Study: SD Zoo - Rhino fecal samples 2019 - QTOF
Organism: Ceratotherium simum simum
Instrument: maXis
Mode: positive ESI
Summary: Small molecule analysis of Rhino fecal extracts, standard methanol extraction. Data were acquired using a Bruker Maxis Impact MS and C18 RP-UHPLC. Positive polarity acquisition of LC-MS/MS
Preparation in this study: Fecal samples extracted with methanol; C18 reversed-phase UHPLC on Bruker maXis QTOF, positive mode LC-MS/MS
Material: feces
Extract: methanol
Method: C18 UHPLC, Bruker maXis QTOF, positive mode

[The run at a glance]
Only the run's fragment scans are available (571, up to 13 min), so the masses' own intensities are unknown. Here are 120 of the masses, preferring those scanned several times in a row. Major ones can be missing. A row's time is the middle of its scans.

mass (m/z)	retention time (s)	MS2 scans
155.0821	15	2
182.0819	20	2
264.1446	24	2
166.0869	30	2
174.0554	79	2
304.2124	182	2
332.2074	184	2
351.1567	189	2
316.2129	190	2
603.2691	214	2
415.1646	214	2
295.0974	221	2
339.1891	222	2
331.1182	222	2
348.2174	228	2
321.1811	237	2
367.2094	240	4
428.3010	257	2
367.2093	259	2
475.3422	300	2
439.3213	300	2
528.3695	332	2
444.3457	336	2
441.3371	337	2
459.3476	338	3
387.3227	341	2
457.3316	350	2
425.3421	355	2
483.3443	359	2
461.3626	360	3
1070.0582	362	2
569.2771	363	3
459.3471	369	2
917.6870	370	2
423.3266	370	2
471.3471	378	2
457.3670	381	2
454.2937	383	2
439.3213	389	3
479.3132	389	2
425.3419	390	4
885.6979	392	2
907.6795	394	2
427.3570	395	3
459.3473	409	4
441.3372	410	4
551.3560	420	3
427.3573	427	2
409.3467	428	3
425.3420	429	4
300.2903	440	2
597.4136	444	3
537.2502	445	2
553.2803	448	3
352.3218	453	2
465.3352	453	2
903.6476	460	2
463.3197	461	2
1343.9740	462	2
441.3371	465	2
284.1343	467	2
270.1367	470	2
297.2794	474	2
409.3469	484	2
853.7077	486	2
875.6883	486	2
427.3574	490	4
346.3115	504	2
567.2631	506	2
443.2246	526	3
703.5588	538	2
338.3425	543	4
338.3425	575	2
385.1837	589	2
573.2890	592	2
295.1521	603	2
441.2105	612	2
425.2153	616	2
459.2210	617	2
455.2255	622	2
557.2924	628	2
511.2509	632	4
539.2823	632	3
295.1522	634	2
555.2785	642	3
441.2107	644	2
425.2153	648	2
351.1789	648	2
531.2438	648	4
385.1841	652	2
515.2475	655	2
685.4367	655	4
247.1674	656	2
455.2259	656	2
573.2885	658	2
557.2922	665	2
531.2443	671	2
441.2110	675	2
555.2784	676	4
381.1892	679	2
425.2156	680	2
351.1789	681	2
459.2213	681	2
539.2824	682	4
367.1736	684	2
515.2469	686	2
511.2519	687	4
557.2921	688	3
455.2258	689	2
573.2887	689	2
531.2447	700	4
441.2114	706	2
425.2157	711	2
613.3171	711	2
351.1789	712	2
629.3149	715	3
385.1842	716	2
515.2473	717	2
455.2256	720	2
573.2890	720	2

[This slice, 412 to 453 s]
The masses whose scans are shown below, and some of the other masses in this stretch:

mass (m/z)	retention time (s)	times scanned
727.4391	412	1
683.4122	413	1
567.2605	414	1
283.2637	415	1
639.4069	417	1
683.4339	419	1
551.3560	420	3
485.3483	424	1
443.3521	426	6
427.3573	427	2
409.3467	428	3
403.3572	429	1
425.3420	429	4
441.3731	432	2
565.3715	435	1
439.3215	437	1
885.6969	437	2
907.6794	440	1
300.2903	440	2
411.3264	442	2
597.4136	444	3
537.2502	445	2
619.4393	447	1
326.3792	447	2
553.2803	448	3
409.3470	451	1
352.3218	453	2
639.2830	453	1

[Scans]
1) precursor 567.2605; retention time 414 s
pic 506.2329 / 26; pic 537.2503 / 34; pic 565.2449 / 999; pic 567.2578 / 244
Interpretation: Tentative formulas, best first: C32H39O9+ 0.55. The first would be C32H38O9 as [M+H]+.

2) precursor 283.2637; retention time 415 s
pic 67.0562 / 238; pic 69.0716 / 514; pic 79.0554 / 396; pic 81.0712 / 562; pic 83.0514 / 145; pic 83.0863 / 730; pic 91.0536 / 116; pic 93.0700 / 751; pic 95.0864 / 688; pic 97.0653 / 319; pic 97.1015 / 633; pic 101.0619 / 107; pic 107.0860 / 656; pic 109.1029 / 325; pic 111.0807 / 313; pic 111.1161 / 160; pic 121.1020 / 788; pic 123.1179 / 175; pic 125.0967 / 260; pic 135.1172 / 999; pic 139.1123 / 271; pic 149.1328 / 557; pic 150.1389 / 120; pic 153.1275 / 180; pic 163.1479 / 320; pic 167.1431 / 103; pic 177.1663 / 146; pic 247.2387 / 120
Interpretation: Fragment formulas: 135.1172 C10H15+, 121.1020 C9H13+, 93.0700 C7H9+, 83.0863 C6H11+. Likely formula C18H34O2 ([M+H]+, ion C18H35O2+). Confidence 0.85. Class: Fatty Acyls.

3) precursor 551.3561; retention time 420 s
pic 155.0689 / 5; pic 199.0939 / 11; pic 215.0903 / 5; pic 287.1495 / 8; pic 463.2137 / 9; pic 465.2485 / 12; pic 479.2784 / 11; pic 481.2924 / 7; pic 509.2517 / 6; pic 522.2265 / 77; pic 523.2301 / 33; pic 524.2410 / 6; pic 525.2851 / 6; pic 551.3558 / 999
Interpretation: Fragment formulas: 465.2485 C23H38NaO8+, 199.0939 C8H16NaO4+, 155.0689 C6H12NaO3+. Likely formula C29H52O8 ([M+Na]+, ion C29H52NaO8+).

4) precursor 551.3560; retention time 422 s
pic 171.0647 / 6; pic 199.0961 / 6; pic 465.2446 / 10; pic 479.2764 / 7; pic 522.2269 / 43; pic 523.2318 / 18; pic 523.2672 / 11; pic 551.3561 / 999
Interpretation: The ion is C29H52NaO8+. A better scan would help confirm this.

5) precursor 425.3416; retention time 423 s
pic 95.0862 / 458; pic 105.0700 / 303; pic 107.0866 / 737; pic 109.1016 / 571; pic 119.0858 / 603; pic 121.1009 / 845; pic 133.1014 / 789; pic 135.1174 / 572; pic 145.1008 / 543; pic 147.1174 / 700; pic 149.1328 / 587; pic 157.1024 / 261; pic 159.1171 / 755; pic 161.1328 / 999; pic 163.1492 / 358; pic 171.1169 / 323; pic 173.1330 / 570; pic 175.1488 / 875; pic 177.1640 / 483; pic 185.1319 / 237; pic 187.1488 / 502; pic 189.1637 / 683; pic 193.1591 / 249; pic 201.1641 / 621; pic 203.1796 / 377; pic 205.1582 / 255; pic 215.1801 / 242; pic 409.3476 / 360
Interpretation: Peaks explained: 175.1488 C13H19+, 161.1328 C12H17+, 159.1171 C12H15+, 133.1014 C10H13+, 121.1009 C9H13+, 107.0866 C8H11+. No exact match. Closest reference: Betulonic acid, C=C(C)C1CCC2(C(=O)O)CCC3(C)C(CCC4C5(C)CCC(=O)C(C)(C)C5CCC43C)C12 ([M+H]+ 455.3520), shifted by -30.0106 (-CH2O). 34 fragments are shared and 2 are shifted. Ion C29H45O2+, neutral C29H44O2. The scaffold is a hypothesis.

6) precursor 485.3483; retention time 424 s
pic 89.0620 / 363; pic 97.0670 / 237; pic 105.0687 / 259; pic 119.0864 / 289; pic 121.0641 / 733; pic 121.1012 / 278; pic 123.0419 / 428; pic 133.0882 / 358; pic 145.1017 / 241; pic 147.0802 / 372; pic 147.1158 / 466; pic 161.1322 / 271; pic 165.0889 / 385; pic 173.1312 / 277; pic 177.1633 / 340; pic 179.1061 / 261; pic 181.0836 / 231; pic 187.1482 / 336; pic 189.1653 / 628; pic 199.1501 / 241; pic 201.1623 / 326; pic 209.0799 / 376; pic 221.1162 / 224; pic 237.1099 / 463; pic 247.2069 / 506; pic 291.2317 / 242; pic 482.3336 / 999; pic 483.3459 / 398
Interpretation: Best ion formula, uncertain: C27H49O7+. A better scan would help confirm this.

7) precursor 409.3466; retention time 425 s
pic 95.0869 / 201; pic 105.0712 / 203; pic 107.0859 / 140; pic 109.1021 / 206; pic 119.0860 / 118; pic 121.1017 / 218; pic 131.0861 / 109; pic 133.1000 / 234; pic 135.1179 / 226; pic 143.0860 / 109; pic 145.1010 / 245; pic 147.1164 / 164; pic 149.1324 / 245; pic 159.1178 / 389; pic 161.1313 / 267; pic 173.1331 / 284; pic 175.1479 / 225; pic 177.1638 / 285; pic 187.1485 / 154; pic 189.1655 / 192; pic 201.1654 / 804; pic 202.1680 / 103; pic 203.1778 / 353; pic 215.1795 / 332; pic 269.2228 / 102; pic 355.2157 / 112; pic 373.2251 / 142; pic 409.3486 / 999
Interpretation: The ion is C29H45O+. Confidence 1.00.

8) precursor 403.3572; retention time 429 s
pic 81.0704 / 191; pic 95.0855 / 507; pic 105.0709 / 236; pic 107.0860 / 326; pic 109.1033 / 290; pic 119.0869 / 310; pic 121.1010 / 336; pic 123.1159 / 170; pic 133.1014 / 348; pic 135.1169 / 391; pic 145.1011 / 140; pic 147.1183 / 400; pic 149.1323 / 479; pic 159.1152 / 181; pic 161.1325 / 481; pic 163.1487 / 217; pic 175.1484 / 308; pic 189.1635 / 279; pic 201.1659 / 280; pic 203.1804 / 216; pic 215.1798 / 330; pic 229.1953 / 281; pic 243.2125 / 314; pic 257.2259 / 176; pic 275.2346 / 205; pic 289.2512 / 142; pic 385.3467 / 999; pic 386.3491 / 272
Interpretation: The ion is C27H47O2+. Confidence 0.99. Class: Steroids and steroid derivatives.

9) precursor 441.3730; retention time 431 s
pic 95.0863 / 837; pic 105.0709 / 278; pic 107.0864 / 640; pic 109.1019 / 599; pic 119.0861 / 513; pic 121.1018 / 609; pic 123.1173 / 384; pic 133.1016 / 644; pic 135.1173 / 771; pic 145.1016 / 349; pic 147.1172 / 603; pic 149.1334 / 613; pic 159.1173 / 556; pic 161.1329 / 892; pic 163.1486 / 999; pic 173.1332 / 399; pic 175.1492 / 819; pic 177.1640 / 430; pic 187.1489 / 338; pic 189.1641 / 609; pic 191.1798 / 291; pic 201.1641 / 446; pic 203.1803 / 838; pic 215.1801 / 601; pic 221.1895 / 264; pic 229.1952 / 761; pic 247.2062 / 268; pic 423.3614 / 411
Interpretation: Peaks explained: 203.1803 C15H23+, 163.1486 C12H19+, 161.1329 C12H17+, 95.0863 C7H11+. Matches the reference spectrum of Soyaspongenol C. Formula C30H48O2, ion [M+H]+, structure CC1(C)C=CC2(C)CCC3(C)C(=CCC4C5(C)CCC(O)C(C)(CO)C5CCC43C)C2C1. Isomers are not excluded. Class: Lipids and lipid-like molecules > Prenol lipids.

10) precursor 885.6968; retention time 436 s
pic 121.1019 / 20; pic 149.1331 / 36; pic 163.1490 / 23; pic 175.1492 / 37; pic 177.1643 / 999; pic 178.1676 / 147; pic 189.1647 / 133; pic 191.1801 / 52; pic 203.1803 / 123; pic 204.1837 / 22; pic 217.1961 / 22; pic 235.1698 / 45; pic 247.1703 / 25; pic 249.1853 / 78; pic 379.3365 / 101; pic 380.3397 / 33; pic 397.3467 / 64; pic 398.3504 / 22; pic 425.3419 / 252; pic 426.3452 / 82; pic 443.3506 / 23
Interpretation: Fragments: 425.3419 C29H45O2+, 189.1647 C14H21+, 177.1643 C13H21+. The ion is C58H93O6+. Confidence 0.93.

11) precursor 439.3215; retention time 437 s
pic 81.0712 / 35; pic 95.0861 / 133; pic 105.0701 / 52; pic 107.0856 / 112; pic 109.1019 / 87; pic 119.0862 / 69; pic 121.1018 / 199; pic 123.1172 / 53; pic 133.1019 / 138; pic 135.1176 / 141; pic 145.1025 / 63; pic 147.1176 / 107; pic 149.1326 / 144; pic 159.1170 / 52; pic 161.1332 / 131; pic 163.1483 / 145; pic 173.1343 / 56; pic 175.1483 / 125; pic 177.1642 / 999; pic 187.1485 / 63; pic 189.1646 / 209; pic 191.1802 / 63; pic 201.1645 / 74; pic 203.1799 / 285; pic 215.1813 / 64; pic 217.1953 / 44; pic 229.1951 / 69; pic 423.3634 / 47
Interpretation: Assigned ions: 203.1799 C15H23+, 189.1646 C14H21+, 177.1642 C13H21+, 121.1018 C9H13+. The ion is C29H43O3+. Confidence 1.00.

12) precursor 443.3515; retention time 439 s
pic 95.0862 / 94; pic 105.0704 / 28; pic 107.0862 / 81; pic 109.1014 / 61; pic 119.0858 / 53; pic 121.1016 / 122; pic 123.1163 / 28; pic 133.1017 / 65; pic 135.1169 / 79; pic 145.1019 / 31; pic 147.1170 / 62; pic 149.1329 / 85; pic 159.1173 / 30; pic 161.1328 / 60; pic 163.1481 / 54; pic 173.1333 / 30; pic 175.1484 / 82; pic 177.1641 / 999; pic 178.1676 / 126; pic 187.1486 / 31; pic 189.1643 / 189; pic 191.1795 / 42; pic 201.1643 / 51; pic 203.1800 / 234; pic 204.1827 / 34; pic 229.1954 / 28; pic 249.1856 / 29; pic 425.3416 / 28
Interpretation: Likely formula C29H46O3 ([M+H]+, ion C29H47O3+). Confidence 0.86. Class: Prenol lipids.

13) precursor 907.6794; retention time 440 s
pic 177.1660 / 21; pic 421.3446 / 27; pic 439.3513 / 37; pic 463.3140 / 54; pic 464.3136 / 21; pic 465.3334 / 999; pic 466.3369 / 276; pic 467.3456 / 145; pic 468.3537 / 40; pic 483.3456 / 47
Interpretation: Best ion formula, uncertain: C58H92NaO6+. Confidence 0.83.

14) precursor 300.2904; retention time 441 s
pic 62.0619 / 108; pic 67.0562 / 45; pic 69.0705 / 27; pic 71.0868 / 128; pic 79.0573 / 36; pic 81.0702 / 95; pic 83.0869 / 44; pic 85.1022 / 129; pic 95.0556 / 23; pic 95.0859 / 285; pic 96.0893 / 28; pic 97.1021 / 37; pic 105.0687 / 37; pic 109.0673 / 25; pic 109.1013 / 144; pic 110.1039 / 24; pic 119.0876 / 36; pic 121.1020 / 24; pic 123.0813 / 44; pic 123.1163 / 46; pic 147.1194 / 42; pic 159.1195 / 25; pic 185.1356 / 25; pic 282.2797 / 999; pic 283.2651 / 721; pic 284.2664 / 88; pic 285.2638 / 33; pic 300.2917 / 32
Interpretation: Losses: H3N (ammonia) to 283.2651, H2O (water) to 282.2797. Tentative: Palmitoylethanolamide (C18H37NO2, [M+H]+), CCCCCCCCCCCCCCCC(=O)NCCO, or a close isomer. The spectrum does not place double bonds or branches. Compound class: Organic acids and derivatives / Carboximidic acids and derivatives.

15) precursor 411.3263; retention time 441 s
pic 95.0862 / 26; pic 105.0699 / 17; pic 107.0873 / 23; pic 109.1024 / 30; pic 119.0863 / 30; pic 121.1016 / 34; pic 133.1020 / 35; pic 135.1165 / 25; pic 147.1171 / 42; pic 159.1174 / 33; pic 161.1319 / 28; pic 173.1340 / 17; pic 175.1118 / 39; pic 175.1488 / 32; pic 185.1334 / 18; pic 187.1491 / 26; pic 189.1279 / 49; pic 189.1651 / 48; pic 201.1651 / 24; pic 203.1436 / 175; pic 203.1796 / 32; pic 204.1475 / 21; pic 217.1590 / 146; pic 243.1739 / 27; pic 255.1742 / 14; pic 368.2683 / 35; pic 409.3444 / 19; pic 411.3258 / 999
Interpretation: The ion is C28H43O2+. Confidence 0.91.

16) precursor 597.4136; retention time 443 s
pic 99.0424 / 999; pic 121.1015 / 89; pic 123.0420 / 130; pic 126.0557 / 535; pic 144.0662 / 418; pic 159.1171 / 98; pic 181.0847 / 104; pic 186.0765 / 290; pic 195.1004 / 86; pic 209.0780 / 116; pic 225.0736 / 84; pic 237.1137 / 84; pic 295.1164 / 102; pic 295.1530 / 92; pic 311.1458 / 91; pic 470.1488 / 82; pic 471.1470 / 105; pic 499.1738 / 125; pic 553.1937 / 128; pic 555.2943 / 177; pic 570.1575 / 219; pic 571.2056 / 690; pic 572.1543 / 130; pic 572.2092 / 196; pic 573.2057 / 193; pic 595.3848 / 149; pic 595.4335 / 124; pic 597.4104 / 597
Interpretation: Best ion formula, uncertain: C35H58NaO6+. A better scan would help confirm this. Much of the strong signal is not assigned to this ion.

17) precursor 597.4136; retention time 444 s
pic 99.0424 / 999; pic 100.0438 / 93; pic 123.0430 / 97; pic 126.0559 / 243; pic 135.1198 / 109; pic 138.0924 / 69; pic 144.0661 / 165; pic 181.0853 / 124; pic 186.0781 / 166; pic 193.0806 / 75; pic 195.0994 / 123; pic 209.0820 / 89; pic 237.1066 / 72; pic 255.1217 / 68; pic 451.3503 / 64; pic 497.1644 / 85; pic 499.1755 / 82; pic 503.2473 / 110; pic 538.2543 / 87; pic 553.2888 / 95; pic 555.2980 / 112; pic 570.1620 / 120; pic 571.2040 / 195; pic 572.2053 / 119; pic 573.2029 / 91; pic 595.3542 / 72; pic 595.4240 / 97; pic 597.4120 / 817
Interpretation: Best ion formula, uncertain: C35H58NaO6+. A better scan would help confirm this.

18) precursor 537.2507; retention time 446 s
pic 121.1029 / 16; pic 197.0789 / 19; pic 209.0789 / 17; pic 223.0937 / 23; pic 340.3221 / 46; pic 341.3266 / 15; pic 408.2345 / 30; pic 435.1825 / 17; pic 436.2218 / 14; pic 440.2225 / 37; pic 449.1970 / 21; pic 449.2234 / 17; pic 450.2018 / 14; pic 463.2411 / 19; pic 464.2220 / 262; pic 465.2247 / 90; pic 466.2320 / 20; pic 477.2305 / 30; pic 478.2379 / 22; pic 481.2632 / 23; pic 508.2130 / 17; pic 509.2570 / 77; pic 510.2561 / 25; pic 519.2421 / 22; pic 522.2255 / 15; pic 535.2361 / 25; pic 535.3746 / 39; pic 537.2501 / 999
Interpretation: Neutral losses: CO to 509.2570, C2H4O2 to 477.2305. Peaks explained: 509.2570 C31H33N4O3+, 477.2305 C30H29N4O2+, 464.2220 C31H30NO3+, 440.2225 C29H30NO3+. Likely formula C32H32N4O4 ([M+H]+, ion C32H33N4O4+). Confidence 0.78. Class: Tetrapyrroles and derivatives.
Ranked candidates for C32H32N4O4 [M+H]+: C=Cc1c(C)c2cc3nc(cc4[nH]c(cc5nc(cc1[nH]2)C(C)=C5CC)c(C)c4C(=O)O)C(CCC(=O)O)=C3C: 0.10; CCC1=C(C)C2=CC3=NC(=CC4=NC(=CC5=NC(=CC1=N2)C(C)=C5)C(C)=C4CCC(=O)O)C(CCC(=O)O)=C3C: 0.06; not listed: 0.84

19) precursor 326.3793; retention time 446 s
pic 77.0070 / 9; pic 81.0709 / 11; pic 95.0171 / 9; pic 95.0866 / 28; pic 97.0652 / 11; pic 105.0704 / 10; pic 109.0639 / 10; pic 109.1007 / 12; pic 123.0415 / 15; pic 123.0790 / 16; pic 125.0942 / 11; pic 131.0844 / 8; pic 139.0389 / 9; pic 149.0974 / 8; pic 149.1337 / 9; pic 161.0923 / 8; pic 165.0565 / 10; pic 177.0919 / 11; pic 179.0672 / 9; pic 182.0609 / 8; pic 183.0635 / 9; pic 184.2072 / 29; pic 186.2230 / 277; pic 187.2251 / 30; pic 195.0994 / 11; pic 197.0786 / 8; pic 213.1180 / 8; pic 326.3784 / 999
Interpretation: [M]+ of C22H48N; a weak lead is Didecyl-dimethylammonium, CCCCCCCCCC[N+](C)(C)CCCCCCCCCC or something close to it. Confidence 0.58. Class: Organonitrogen compounds.

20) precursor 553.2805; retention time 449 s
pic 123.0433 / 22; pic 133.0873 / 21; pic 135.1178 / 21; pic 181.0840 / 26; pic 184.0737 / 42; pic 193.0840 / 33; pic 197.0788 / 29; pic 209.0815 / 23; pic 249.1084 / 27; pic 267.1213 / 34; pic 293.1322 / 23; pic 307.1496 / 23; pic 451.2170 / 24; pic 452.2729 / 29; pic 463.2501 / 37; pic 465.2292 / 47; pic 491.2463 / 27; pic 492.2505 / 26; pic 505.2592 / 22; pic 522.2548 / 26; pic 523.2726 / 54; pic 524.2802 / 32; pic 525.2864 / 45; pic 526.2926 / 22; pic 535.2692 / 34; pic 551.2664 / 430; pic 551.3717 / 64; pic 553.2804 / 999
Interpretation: Neutral losses: CO to 525.2864, CH2O to 523.2726. Best ion formula, uncertain: C30H42NaO8+. A better scan would help confirm this.

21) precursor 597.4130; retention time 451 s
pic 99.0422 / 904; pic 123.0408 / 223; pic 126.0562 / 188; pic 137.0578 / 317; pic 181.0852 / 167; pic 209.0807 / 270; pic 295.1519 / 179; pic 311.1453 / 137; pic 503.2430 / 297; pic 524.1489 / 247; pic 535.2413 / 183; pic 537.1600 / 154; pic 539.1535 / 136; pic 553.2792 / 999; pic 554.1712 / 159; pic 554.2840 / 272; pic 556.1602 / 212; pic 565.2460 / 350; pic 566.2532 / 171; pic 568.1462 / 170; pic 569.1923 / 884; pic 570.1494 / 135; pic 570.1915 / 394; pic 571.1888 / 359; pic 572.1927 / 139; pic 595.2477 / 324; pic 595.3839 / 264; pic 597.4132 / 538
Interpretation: Best ion formula, uncertain: C35H58NaO6+. A better scan would help confirm this. Much of the strong signal is not assigned to this ion.

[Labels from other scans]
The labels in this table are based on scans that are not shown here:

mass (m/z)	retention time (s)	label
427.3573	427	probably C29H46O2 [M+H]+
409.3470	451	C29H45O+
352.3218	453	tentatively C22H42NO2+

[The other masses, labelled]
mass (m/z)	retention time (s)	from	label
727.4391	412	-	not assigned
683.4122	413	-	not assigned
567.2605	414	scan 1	not assigned
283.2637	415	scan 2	probably C18H34O2 [M+H]+
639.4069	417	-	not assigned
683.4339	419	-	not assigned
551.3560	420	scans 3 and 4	probably C29H52O8 [M+Na]+
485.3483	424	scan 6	tentatively C27H49O7+
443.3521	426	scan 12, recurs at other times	probably C29H46O3 [M+H]+ (perhaps background, or a peak's tail)
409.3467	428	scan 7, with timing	probably [M+H-H2O]+ of the molecule that gives 427.3573 (C29H46O2)
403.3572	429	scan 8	C27H47O2+
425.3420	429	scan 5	probably C29H44O2 [M+H]+
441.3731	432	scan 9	putatively Soyaspongenol C, C30H48O2 [M+H]+
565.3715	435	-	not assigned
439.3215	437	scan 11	C29H43O3+
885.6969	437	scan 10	C58H93O6+
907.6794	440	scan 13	tentatively C58H92NaO6+
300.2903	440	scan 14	tentatively Palmitoylethanolamide or an isomer, C18H37NO2 [M+H]+
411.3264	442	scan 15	C28H43O2+
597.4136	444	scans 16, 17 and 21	tentatively C35H58NaO6+ (the spectrum may be mixed)
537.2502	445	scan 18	probably C32H32N4O4 [M+H]+
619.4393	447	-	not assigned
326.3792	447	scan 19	tentatively Didecyl-dimethylammonium or an isomer, C22H48N [M]+, usually a lab contaminant
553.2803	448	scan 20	tentatively C30H42NaO8+
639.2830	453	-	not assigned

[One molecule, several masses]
- At 427 s, 2 masses probably come from one molecule, C29H46O2: 427.3573 [M+H]+ and 409.3467 [M+H-H2O]+.